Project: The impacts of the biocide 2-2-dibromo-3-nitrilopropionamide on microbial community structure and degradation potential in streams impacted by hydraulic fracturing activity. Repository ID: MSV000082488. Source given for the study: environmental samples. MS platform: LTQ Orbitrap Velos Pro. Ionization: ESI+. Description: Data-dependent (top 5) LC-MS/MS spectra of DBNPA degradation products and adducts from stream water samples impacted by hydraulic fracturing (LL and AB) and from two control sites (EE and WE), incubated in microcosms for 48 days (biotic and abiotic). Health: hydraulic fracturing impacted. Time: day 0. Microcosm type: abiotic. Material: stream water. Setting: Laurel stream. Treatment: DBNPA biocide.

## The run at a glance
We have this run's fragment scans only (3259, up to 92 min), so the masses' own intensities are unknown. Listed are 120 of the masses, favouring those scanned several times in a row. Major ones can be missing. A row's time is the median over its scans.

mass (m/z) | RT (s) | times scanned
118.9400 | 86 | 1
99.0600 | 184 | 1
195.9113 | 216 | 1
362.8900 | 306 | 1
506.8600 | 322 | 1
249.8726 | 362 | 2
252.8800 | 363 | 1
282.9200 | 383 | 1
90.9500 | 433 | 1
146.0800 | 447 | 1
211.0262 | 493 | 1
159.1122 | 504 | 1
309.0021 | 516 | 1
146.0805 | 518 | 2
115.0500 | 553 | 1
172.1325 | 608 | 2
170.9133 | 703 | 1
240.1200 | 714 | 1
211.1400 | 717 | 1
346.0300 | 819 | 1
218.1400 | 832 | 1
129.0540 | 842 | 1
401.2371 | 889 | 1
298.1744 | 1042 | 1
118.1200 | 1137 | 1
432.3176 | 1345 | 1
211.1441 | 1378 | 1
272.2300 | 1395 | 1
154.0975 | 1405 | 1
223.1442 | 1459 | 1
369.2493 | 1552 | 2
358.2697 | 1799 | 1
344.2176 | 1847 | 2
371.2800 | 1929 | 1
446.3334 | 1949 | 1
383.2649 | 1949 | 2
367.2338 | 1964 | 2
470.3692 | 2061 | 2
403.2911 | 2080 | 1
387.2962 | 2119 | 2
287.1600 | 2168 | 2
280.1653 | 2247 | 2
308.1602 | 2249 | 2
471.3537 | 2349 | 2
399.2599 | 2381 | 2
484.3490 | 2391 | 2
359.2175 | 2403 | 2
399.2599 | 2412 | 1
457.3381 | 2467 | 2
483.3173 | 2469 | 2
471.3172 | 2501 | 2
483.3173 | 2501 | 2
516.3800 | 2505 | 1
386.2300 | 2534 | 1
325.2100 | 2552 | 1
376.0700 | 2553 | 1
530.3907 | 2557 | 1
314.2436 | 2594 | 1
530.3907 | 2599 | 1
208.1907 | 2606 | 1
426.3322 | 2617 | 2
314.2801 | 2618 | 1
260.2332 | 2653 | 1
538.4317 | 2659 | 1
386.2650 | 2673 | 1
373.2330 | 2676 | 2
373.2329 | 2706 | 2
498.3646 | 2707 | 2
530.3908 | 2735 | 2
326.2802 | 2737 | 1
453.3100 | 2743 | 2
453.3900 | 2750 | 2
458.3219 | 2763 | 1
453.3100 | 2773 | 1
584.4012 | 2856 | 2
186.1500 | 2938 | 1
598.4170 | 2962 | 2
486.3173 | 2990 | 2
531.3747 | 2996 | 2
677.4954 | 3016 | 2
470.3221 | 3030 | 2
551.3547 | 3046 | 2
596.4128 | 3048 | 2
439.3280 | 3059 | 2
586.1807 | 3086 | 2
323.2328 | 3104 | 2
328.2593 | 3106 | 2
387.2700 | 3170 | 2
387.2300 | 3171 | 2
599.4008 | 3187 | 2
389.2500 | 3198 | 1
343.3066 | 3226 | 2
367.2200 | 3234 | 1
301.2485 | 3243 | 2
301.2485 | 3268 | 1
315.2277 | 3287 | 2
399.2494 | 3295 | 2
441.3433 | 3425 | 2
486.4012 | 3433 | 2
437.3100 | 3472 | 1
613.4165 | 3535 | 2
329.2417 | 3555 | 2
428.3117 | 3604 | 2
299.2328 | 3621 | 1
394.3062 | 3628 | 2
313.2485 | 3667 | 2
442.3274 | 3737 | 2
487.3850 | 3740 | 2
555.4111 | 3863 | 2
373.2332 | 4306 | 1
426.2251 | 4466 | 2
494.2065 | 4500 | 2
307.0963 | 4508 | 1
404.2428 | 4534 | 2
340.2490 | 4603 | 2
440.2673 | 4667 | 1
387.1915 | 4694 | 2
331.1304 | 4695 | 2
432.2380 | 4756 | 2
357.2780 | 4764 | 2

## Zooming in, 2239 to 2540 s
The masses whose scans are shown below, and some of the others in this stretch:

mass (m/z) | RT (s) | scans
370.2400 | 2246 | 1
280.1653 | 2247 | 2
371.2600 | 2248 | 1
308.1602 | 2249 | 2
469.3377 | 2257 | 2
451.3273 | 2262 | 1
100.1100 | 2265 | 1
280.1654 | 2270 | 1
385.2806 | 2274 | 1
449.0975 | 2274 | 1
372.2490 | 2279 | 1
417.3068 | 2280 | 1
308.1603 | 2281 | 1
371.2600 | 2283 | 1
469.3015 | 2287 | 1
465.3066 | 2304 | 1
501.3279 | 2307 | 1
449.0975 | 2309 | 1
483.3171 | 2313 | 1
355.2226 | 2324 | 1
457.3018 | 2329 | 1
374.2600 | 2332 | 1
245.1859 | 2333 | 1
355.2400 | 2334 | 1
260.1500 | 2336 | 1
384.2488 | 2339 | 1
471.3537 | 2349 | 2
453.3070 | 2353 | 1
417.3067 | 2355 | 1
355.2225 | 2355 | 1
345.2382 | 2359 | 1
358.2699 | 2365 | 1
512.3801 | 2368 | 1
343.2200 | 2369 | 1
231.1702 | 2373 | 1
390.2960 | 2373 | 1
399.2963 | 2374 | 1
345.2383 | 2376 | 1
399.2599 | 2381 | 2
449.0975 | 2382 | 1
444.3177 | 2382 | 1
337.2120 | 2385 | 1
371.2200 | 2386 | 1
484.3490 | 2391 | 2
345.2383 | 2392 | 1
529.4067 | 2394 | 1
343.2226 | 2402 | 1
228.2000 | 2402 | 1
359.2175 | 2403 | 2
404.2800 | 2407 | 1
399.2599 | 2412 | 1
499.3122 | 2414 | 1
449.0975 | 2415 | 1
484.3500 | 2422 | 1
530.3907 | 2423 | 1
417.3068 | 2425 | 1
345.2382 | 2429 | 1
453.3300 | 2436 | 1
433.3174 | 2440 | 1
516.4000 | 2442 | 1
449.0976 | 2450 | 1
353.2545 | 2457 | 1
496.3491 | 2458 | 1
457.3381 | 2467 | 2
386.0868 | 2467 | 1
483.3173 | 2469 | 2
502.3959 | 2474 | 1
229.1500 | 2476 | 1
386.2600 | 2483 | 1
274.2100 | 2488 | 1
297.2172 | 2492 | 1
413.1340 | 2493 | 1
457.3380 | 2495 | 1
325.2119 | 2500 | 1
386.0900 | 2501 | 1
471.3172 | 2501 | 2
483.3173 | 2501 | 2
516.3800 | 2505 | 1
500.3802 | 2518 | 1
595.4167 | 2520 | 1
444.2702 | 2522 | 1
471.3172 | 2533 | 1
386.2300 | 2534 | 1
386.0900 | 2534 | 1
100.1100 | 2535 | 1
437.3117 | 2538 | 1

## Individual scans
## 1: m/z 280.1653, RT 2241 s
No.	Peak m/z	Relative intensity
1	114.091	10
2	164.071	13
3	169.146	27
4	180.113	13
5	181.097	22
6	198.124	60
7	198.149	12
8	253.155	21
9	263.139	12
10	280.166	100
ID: Composition C14H22N3O3+; not identified further.
Peak assignments: 114.091 C6H12NO+; 164.071 C9H10NO2+; 180.113 C9H14N3O+; 181.097 C9H13N2O2+ loss of C5H9NO; 198.124 C9H16N3O2+ loss of C5H6O; 198.149 C11H20NO2+ loss of C3H2N2O; 253.155 C13H21N2O3+ loss of HCN; 263.139 C14H19N2O3+ loss of NH3; 280.166 C14H22N3O3+ (precursor)

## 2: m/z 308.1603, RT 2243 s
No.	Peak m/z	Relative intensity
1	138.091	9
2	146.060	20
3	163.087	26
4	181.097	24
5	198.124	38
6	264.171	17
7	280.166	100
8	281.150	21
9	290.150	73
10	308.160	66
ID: Composition C15H22N3O4+; not identified further.
Peak assignments: 138.091 C8H12NO+; 146.060 C9H8NO+; 163.087 C9H11N2O+; 181.097 C9H13N2O2+; 198.124 C9H16N3O2+; 264.171 C14H22N3O2+ loss of CO2; 280.166 C14H22N3O3+ loss of CO; 281.150 C14H21N2O4+ loss of HCN; 290.150 C15H20N3O3+ loss of H2O; 308.160 C15H22N3O4+ (precursor)

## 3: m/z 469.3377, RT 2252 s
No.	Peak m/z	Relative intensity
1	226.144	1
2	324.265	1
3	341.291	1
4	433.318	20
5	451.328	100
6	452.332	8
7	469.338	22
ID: C24H45N4O5+; most likely C24H44N4O5 as [M+H]+. No structure assigned.
Peak assignments: 433.318 C24H41N4O3+ loss of 2 H2O; 451.328 C24H43N4O4+ loss of H2O; 469.338 C24H45N4O5+ (precursor)

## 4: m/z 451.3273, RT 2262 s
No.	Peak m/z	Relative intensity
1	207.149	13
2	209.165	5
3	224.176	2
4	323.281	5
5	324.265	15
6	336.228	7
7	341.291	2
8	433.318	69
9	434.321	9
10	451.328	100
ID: C24H43N4O4+; most likely C24H42N4O4 as [M+H]+. No structure assigned.
Ranked candidates for C24H42N4O4 [M+H]+: 0.17 O=C1CCCCC(=O)NCCCCCCNC(=O)CCCCC(=O)NCCCCC=CN1 (in silico); 0.83 something else
Peak assignments: 207.149 C12H19N2O+; 209.165 C12H21N2O+; 323.281 C18H35N4O+; 324.265 C18H34N3O2+; 336.228 C18H30N3O3+; 433.318 C24H41N4O3+ loss of H2O; 451.328 C24H43N4O4+ (precursor)

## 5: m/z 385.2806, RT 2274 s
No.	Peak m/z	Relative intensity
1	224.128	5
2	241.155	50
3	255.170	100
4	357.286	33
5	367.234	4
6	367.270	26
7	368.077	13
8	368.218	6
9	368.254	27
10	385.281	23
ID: C19H37N4O4+; most likely C19H36N4O4 as [M+H]+. No structure assigned.
Ranked candidates for C19H36N4O4 [M+H]+: 0.42 CNC(=O)CCCCCNC(=O)CCCCC(=O)NCCCCCC(N)=O; 0.58 something else
Peak assignments: 224.128 C12H18NO3+; 241.155 C12H21N2O3+; 255.170 C13H23N2O3+; 357.286 C18H37N4O3+ loss of CO; 367.270 C19H35N4O3+ loss of H2O; 368.254 C19H34N3O4+ loss of NH3; 385.281 C19H37N4O4+ (precursor)

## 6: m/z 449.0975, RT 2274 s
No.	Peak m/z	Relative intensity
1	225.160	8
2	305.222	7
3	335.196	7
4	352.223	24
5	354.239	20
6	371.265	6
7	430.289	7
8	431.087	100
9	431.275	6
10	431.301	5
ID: Neutral losses: H2O to 431.087. Ranked ion formulas (unconfirmed): C23H17N2O8+ 0.43; C15H21N4O10S+ 0.09. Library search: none.

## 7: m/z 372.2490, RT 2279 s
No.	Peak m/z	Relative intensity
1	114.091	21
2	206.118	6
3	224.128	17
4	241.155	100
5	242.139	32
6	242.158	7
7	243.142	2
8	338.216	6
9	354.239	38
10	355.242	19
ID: C18H34N3O5+; most likely C18H33N3O5 as [M+H]+. No structure assigned.
Peak assignments: 114.091 C6H12NO+; 224.128 C12H18NO3+; 241.155 C12H21N2O3+; 242.139 C12H20NO4+; 354.239 C18H32N3O4+ loss of H2O

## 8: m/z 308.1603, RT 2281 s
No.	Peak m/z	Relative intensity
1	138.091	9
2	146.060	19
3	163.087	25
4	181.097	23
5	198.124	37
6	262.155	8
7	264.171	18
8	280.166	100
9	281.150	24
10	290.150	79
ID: Composition C15H22N3O4+; not identified further.
Peak assignments: 138.091 C8H12NO+; 146.060 C9H8NO+; 163.087 C9H11N2O+; 181.097 C9H13N2O2+; 198.124 C9H16N3O2+; 262.155 C14H20N3O2+ loss of CH2O2; 264.171 C14H22N3O2+ loss of CO2; 280.166 C14H22N3O3+ loss of CO; 281.150 C14H21N2O4+ loss of HCN; 290.150 C15H20N3O3+ loss of H2O

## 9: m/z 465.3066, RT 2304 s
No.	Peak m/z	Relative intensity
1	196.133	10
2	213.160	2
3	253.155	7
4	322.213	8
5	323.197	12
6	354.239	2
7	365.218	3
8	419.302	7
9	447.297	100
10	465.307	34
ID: Neutral losses: H2O to 447.297. Ranked ion formulas (unconfirmed): C24H41N4O5+ 0.66. The first would be C24H40N4O5 as [M+H]+. If C24H41N4O5+: fragment formulas: 447.297 C24H39N4O4+, 419.302 C23H39N4O3+, 323.197 C17H27N2O4+, 322.213 C17H28N3O3+, 253.155 C13H21N2O3+, 196.133 C11H18NO2+. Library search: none.

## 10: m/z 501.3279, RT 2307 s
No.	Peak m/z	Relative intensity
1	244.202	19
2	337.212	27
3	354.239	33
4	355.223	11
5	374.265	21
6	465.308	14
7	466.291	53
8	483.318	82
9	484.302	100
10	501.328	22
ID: Ion formula probably C24H45N4O7+.
Peak assignments: 244.202 C12H26N3O2+; 337.212 C18H29N2O4+; 354.239 C18H32N3O4+; 355.223 C18H31N2O5+; 374.265 C18H36N3O5+; 465.308 C24H41N4O5+ loss of 2 H2O; 466.291 C24H40N3O6+ loss of H2O + NH3; 483.318 C24H43N4O6+ loss of H2O; 484.302 C24H42N3O7+ loss of NH3; 501.328 C24H45N4O7+ (precursor)

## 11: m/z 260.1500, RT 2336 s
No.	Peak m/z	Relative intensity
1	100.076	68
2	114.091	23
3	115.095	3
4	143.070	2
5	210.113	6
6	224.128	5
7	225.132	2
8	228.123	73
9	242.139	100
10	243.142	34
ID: C12H22NO5+; most likely C12H21NO5 as [M+H]+. No structure assigned.
Peak assignments: 100.076 C5H10NO+; 114.091 C6H12NO+; 210.113 C11H16NO3+; 224.128 C12H18NO3+ loss of 2 H2O; 228.123 C11H18NO4+ loss of CH4O; 242.139 C12H20NO4+ loss of H2O

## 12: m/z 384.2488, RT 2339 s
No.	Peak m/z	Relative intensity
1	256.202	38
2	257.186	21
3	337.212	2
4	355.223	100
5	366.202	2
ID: Ranked ion formulas (unconfirmed): C19H34N3O5+ 0.52. The first would be C19H33N3O5 as [M+H]+. If C19H34N3O5+: fragment formulas: 355.223 C18H31N2O5+, 257.186 C13H25N2O3+, 256.202 C13H26N3O2+. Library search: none.

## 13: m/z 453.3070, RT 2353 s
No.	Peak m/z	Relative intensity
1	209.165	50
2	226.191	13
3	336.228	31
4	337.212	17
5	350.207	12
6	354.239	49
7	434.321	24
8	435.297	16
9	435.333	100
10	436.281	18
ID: Ion formula probably C23H41N4O5+.
Peak assignments: 209.165 C12H21N2O+; 226.191 C12H24N3O+; 336.228 C18H30N3O3+; 337.212 C18H29N2O4+; 350.207 C18H28N3O4+; 354.239 C18H32N3O4+ loss of C5H9NO; 435.297 C23H39N4O4+ loss of H2O; 436.281 C23H38N3O5+ loss of NH3

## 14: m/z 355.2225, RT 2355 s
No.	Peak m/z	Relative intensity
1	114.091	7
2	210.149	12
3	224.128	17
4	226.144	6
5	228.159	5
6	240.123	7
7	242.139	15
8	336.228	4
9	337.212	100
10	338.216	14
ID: Ion formula probably C18H31N2O5+.
Peak assignments: 114.091 C6H12NO+; 210.149 C12H20NO2+; 224.128 C12H18NO3+; 226.144 C12H20NO3+; 228.159 C12H22NO3+; 240.123 C12H18NO4+; 242.139 C12H20NO4+; 337.212 C18H29N2O4+ loss of H2O

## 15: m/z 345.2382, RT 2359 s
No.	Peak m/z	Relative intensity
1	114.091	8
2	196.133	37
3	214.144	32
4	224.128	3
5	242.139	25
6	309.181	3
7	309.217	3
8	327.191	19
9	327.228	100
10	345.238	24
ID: C17H33N2O5+; most likely C17H32N2O5 as [M+H]+. No structure assigned.
Peak assignments: 114.091 C6H12NO+; 196.133 C11H18NO2+; 214.144 C11H20NO3+; 242.139 C12H20NO4+; 327.228 C17H31N2O4+ loss of H2O; 345.238 C17H33N2O5+ (precursor)

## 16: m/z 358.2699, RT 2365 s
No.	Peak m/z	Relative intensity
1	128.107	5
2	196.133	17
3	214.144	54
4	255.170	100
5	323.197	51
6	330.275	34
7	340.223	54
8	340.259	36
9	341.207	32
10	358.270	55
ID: Ion formula probably C18H36N3O4+.
Peak assignments: 128.107 C7H14NO+; 196.133 C11H18NO2+; 214.144 C11H20NO3+; 255.170 C13H23N2O3+; 330.275 C17H36N3O3+ loss of CO; 340.259 C18H34N3O3+ loss of H2O; 358.270 C18H36N3O4+ (precursor)

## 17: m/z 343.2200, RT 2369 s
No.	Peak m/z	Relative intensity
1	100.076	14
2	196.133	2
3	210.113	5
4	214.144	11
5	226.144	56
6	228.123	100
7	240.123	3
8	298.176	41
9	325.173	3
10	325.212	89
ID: C17H31N2O5+; most likely C17H30N2O5 as [M+H]+. No structure assigned.
Peak assignments: 100.076 C5H10NO+; 210.113 C11H16NO3+; 214.144 C11H20NO3+; 226.144 C12H20NO3+; 228.123 C11H18NO4+; 298.176 C16H26O5+•; 325.212 C17H29N2O4+ loss of H2O

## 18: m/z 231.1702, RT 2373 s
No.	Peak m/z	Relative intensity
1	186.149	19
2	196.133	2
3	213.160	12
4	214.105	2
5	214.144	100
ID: Composition C11H23N2O3+; not identified further.
Peak assignments: 186.149 C10H20NO2+ loss of CH3NO; 213.160 C11H21N2O2+ loss of H2O; 214.144 C11H20NO3+ loss of NH3

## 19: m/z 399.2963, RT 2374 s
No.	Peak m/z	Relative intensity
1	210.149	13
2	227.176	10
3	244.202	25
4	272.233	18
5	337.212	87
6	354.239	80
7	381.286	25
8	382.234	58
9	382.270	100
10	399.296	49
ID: Ion formula probably C20H39N4O4+.
Ranked candidates for C20H38N4O4 [M+H]+: 0.17 CCNC(=O)CCCCC(=O)NCCCCCCNC(=O)CCCCC(N)=O; 0.83 something else
Peak assignments: 210.149 C12H20NO2+; 227.176 C12H23N2O2+; 244.202 C12H26N3O2+; 272.233 C14H30N3O2+; 354.239 C18H32N3O4+ loss of C2H7N; 381.286 C20H37N4O3+ loss of H2O; 382.270 C20H36N3O4+ loss of NH3; 399.296 C20H39N4O4+ (precursor)

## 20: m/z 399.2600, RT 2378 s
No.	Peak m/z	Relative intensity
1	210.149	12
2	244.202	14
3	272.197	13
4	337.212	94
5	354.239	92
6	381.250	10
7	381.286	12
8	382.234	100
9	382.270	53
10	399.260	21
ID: C19H35N4O5+; most likely C19H34N4O5 as [M+H]+. No structure assigned.
Peak assignments: 210.149 C12H20NO2+; 244.202 C12H26N3O2+; 272.197 C13H26N3O3+; 337.212 C18H29N2O4+ loss of CH6N2O; 354.239 C18H32N3O4+ loss of CH3NO; 381.250 C19H33N4O4+ loss of H2O; 382.234 C19H32N3O5+ loss of NH3; 399.260 C19H35N4O5+ (precursor)

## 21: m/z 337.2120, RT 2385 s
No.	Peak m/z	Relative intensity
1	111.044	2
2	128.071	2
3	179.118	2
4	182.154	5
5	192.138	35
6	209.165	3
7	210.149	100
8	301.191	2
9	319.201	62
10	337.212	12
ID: Composition C18H29N2O4+; not identified further.
Peak assignments: 182.154 C11H20NO+; 192.138 C12H18NO+; 210.149 C12H20NO2+; 319.201 C18H27N2O3+ loss of H2O; 337.212 C18H29N2O4+ (precursor)

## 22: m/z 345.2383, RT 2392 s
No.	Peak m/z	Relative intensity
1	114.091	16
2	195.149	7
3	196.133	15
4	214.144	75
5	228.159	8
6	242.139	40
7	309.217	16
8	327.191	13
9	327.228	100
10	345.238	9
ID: C17H33N2O5+; most likely C17H32N2O5 as [M+H]+. No structure assigned.
Peak assignments: 114.091 C6H12NO+; 195.149 C11H19N2O+; 196.133 C11H18NO2+; 214.144 C11H20NO3+; 228.159 C12H22NO3+; 242.139 C12H20NO4+; 309.217 C17H29N2O3+ loss of 2 H2O; 327.228 C17H31N2O4+ loss of H2O; 345.238 C17H33N2O5+ (precursor)

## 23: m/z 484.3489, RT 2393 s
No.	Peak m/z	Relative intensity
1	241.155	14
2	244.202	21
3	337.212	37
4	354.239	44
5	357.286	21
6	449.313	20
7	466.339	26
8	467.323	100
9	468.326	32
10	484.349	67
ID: C24H46N5O5+; most likely C24H45N5O5 as [M+H]+. No structure assigned.
Peak assignments: 241.155 C12H21N2O3+; 244.202 C12H26N3O2+; 337.212 C18H29N2O4+; 354.239 C18H32N3O4+; 357.286 C18H37N4O3+; 449.313 C24H41N4O4+ loss of H2O + NH3; 466.339 C24H44N5O4+ loss of H2O; 467.323 C24H43N4O5+ loss of NH3; 484.349 C24H46N5O5+ (precursor)

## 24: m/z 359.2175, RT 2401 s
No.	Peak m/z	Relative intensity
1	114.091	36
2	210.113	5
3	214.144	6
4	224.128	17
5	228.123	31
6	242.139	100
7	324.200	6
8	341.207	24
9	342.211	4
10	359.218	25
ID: C17H31N2O6+; most likely C17H30N2O6 as [M+H]+. No structure assigned. This scan alone may not settle the call.
Peak assignments: 114.091 C6H12NO+; 210.113 C11H16NO3+; 214.144 C11H20NO3+; 224.128 C12H18NO3+; 228.123 C11H18NO4+; 242.139 C12H20NO4+; 341.207 C17H29N2O5+ loss of H2O; 359.218 C17H31N2O6+ (precursor)

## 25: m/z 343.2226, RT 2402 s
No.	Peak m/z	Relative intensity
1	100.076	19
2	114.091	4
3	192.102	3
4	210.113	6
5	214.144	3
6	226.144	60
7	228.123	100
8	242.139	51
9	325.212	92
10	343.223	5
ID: C17H31N2O5+; most likely C17H30N2O5 as [M+H]+. No structure assigned.
Peak assignments: 100.076 C5H10NO+; 210.113 C11H16NO3+; 226.144 C12H20NO3+; 228.123 C11H18NO4+; 242.139 C12H20NO4+; 325.212 C17H29N2O4+ loss of H2O; 343.223 C17H31N2O5+ (precursor)

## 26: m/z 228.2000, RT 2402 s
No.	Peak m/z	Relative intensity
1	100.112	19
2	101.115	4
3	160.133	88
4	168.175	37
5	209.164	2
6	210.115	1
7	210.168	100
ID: Formula: undetermined. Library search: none.

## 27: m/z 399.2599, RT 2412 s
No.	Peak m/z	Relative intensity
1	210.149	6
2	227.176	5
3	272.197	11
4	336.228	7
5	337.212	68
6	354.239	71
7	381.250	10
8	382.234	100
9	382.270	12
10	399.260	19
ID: C19H35N4O5+; most likely C19H34N4O5 as [M+H]+. No structure assigned. Likely class: Carboxylic acids and derivatives.
Peak assignments: 210.149 C12H20NO2+; 227.176 C12H23N2O2+; 272.197 C13H26N3O3+; 336.228 C18H30N3O3+ loss of CH5NO2; 337.212 C18H29N2O4+ loss of CH6N2O; 354.239 C18H32N3O4+ loss of CH3NO; 381.250 C19H33N4O4+ loss of H2O; 382.234 C19H32N3O5+ loss of NH3; 399.260 C19H35N4O5+ (precursor)

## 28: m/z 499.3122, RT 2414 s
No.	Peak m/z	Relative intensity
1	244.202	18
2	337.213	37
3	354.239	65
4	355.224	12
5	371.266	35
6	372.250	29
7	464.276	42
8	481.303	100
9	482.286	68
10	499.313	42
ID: C24H43N4O7+; most likely C24H42N4O7 as [M+H]+. No structure assigned.
Peak assignments: 244.202 C12H26N3O2+; 337.213 C18H29N2O4+; 354.239 C18H32N3O4+; 355.224 C18H31N2O5+; 371.266 C18H35N4O4+; 372.250 C18H34N3O5+; 464.276 C24H38N3O6+ loss of H2O + NH3; 481.303 C24H41N4O6+ loss of H2O; 482.286 C24H40N3O7+ loss of NH3; 499.313 C24H43N4O7+ (precursor)

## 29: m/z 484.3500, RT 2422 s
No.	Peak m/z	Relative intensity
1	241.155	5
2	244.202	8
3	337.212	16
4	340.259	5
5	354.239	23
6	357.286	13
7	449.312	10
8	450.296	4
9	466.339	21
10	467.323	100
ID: C24H46N5O5+; most likely C24H45N5O5 as [M+H]+. No structure assigned.
Peak assignments: 241.155 C12H21N2O3+; 244.202 C12H26N3O2+; 337.212 C18H29N2O4+; 340.259 C18H34N3O3+; 354.239 C18H32N3O4+; 357.286 C18H37N4O3+; 449.312 C24H41N4O4+ loss of H2O + NH3; 466.339 C24H44N5O4+ loss of H2O; 467.323 C24H43N4O5+ loss of NH3

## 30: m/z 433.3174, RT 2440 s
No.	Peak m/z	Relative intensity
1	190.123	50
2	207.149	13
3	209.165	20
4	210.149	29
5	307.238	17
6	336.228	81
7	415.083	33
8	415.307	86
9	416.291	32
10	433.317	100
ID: C24H41N4O3+; most likely C24H40N4O3 as [M+H]+. No structure assigned.
Peak assignments: 190.123 C12H16NO+; 207.149 C12H19N2O+; 209.165 C12H21N2O+; 210.149 C12H20NO2+; 307.238 C18H31N2O2+; 336.228 C18H30N3O3+ loss of C6H11N; 415.307 C24H39N4O2+ loss of H2O; 416.291 C24H38N3O3+ loss of NH3; 433.317 C24H41N4O3+ (precursor)

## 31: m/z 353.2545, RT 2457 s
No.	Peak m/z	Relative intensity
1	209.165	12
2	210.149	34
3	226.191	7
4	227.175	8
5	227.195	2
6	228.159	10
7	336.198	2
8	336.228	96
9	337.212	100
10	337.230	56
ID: Ion formula probably C18H33N4O3+. Much of the strong signal is not assigned to this ion.

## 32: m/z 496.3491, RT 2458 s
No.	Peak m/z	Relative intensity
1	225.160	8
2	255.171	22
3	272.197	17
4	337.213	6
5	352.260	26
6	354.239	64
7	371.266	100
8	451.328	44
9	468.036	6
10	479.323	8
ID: Neutral losses: CH3NO to 451.328. Formula: undetermined. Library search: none.

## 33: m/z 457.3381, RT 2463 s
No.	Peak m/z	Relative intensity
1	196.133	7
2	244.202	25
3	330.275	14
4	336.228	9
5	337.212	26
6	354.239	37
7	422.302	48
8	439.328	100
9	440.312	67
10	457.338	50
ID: C23H45N4O5+; most likely C23H44N4O5 as [M+H]+. No structure assigned.
Peak assignments: 196.133 C11H18NO2+; 244.202 C12H26N3O2+; 330.275 C17H36N3O3+; 354.239 C18H32N3O4+; 422.302 C23H40N3O4+ loss of H2O + NH3; 439.328 C23H43N4O4+ loss of H2O; 440.312 C23H42N3O5+ loss of NH3; 457.338 C23H45N4O5+ (precursor)

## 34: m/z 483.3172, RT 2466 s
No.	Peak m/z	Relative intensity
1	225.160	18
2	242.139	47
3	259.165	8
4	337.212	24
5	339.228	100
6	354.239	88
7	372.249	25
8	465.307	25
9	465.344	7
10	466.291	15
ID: C24H43N4O6+; most likely C24H42N4O6 as [M+H]+. No structure assigned.
Peak assignments: 225.160 C12H21N2O2+; 242.139 C12H20NO4+; 259.165 C12H23N2O4+; 337.212 C18H29N2O4+; 339.228 C18H31N2O4+; 354.239 C18H32N3O4+; 372.249 C18H34N3O5+; 465.307 C24H41N4O5+ loss of H2O; 466.291 C24H40N3O6+ loss of NH3

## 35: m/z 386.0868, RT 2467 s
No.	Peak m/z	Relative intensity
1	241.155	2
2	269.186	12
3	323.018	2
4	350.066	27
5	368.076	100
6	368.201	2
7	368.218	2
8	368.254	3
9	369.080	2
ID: Ion formula probably C19H16NO8+.
Peak assignments: 350.066 C19H12NO6+ loss of 2 H2O; 368.076 C19H14NO7+ loss of H2O

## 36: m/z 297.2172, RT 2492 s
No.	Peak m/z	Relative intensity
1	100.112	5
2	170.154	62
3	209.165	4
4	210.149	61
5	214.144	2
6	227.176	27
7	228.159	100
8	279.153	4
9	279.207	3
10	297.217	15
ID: C16H29N2O3+; most likely C16H28N2O3 as [M+H]+. No structure assigned.
Peak assignments: 100.112 C6H14N+; 170.154 C10H20NO+; 209.165 C12H21N2O+ loss of C4H8O2; 210.149 C12H20NO2+ loss of C4H9NO; 227.176 C12H23N2O2+ loss of C4H6O; 228.159 C12H22NO3+ loss of C4H7N; 297.217 C16H29N2O3+ (precursor)

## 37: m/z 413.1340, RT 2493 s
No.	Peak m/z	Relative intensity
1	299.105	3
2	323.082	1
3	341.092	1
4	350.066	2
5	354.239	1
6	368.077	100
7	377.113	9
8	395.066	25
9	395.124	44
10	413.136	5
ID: Neutral losses: H2O to 395.124, C2H7N to 368.077. Ranked ion formulas (unconfirmed): C21H21N2O7+ 0.65. The first would be C21H20N2O7 as [M+H]+. If C21H21N2O7+: assigned ions: 395.124 C21H19N2O6+, 377.113 C21H17N2O5+, 368.077 C19H14NO7+. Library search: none.

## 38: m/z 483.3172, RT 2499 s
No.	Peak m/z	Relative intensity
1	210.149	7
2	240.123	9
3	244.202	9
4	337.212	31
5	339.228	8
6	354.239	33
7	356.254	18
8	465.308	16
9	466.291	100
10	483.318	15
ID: C24H43N4O6+; most likely C24H42N4O6 as [M+H]+. No structure assigned. Likely class: Carboxylic acids and derivatives.
Peak assignments: 210.149 C12H20NO2+; 240.123 C12H18NO4+; 244.202 C12H26N3O2+; 337.212 C18H29N2O4+; 339.228 C18H31N2O4+; 354.239 C18H32N3O4+; 356.254 C18H34N3O4+; 465.308 C24H41N4O5+ loss of H2O; 466.291 C24H40N3O6+ loss of NH3; 483.318 C24H43N4O6+ (precursor)

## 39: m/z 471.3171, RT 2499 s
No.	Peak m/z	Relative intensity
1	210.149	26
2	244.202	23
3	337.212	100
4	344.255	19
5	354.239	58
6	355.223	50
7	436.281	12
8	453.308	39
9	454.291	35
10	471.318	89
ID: C23H43N4O6+; most likely C23H42N4O6 as [M+H]+. No structure assigned. Likely class: Carboxylic acids and derivatives.
Peak assignments: 210.149 C12H20NO2+; 244.202 C12H26N3O2+; 337.212 C18H29N2O4+; 344.255 C17H34N3O4+; 354.239 C18H32N3O4+; 355.223 C18H31N2O5+; 436.281 C23H38N3O5+ loss of H2O + NH3; 453.308 C23H41N4O5+ loss of H2O; 454.291 C23H40N3O6+ loss of NH3; 471.318 C23H43N4O6+ (precursor)

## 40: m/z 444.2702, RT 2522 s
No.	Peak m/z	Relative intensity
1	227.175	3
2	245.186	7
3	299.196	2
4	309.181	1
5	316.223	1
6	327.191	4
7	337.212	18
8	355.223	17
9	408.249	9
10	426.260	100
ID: Neutral losses: H2O to 426.260. Ranked ion formulas (unconfirmed): C21H38N3O7+ 0.68. The first would be C21H37N3O7 as [M+H]+. If C21H38N3O7+: fragment formulas: 426.260 C21H36N3O6+, 408.249 C21H34N3O5+, 355.223 C18H31N2O5+, 337.212 C18H29N2O4+, 245.186 C12H25N2O3+. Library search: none.

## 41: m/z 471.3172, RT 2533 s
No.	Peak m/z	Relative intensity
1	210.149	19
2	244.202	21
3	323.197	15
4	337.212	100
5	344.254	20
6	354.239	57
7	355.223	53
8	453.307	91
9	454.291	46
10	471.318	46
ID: C23H43N4O6+; most likely C23H42N4O6 as [M+H]+. No structure assigned. Likely class: Carboxylic acids and derivatives.
Peak assignments: 210.149 C12H20NO2+; 244.202 C12H26N3O2+; 323.197 C17H27N2O4+; 337.212 C18H29N2O4+; 344.254 C17H34N3O4+; 354.239 C18H32N3O4+; 355.223 C18H31N2O5+; 453.307 C23H41N4O5+ loss of H2O; 454.291 C23H40N3O6+ loss of NH3; 471.318 C23H43N4O6+ (precursor)

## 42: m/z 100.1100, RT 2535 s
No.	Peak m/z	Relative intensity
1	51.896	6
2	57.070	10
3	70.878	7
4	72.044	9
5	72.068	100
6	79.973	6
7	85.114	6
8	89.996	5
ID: Formula: undetermined. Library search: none.

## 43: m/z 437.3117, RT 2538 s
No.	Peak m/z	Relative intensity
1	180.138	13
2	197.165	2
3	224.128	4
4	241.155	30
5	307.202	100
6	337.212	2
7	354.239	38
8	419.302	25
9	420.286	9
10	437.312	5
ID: Composition C23H41N4O4+; not identified further.
Peak assignments: 180.138 C11H18NO+; 241.155 C12H21N2O3+; 307.202 C17H27N2O3+; 354.239 C18H32N3O4+ loss of C5H9N; 419.302 C23H39N4O3+ loss of H2O; 420.286 C23H38N3O4+ loss of NH3; 437.312 C23H41N4O4+ (precursor)

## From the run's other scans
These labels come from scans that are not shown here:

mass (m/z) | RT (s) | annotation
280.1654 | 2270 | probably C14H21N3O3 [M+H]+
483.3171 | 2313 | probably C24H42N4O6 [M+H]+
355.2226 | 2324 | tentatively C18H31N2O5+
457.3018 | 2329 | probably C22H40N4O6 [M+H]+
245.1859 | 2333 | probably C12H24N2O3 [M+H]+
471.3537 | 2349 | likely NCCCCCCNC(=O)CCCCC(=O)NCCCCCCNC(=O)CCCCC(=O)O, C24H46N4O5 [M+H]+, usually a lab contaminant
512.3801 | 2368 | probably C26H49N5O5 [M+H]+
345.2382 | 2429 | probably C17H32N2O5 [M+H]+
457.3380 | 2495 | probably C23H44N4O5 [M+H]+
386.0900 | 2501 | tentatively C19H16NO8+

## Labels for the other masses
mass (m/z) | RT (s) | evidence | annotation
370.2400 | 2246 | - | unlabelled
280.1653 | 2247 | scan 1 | C14H22N3O3+
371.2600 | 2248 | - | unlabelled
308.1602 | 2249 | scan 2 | C15H22N3O4+
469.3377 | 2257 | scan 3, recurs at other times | probably C24H44N4O5 [M+H]+ (perhaps background, or a peak's tail)
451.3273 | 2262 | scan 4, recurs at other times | probably C24H42N4O4 [M+H]+ (perhaps background, or a peak's tail)
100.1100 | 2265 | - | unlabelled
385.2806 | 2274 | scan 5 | probably C19H36N4O4 [M+H]+
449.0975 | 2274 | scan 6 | unlabelled
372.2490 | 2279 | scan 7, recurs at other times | probably C18H33N3O5 [M+H]+ (perhaps background, or a peak's tail)
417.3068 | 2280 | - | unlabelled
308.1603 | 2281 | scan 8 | C15H22N3O4+
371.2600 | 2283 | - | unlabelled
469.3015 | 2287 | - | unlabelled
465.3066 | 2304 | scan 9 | unlabelled
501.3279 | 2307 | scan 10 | tentatively C24H45N4O7+
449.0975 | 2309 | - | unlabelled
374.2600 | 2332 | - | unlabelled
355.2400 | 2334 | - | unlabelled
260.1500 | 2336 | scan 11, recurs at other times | probably C12H21NO5 [M+H]+ (perhaps background, or a peak's tail)
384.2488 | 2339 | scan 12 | unlabelled
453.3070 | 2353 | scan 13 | tentatively C23H41N4O5+
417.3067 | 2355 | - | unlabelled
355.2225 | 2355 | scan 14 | tentatively C18H31N2O5+
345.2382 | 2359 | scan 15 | probably C17H32N2O5 [M+H]+
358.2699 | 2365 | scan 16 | tentatively C18H36N3O4+
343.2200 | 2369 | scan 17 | probably C17H30N2O5 [M+H]+
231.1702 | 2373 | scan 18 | C11H23N2O3+
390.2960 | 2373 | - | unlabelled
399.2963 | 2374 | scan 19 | tentatively C20H39N4O4+
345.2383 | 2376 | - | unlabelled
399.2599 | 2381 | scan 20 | probably C19H34N4O5 [M+H]+
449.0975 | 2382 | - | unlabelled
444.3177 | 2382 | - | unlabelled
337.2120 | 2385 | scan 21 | C18H29N2O4+
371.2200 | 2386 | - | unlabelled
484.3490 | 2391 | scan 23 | probably C24H45N5O5 [M+H]+
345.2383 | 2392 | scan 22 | probably C17H32N2O5 [M+H]+
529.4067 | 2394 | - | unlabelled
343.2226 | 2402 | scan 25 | probably C17H30N2O5 [M+H]+
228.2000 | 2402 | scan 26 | unlabelled
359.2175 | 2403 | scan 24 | probably C17H30N2O6 [M+H]+
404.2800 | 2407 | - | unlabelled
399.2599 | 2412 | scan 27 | probably C19H34N4O5 [M+H]+
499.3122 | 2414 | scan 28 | probably C24H42N4O7 [M+H]+
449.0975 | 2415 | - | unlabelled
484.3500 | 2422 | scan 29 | probably C24H45N5O5 [M+H]+
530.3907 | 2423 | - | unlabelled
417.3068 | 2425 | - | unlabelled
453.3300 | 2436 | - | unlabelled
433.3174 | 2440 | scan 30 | probably C24H40N4O3 [M+H]+
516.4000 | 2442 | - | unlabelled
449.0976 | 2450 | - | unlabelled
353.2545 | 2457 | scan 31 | tentatively C18H33N4O3+ (the spectrum may be mixed)
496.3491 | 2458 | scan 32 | unlabelled
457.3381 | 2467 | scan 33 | probably C23H44N4O5 [M+H]+
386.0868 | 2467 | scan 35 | tentatively C19H16NO8+
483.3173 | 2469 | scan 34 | probably C24H42N4O6 [M+H]+
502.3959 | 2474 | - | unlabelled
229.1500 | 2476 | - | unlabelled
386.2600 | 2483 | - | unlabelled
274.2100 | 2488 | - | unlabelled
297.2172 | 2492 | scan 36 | probably C16H28N2O3 [M+H]+
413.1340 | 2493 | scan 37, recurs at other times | unlabelled (perhaps background, or a peak's tail)
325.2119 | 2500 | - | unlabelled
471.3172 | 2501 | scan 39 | probably C23H42N4O6 [M+H]+
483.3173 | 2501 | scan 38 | probably C24H42N4O6 [M+H]+
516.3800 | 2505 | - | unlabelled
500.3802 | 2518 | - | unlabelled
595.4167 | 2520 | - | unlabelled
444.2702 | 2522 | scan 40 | unlabelled
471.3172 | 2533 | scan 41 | probably C23H42N4O6 [M+H]+
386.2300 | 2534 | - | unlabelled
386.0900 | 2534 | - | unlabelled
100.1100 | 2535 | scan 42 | unlabelled
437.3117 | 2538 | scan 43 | C23H41N4O4+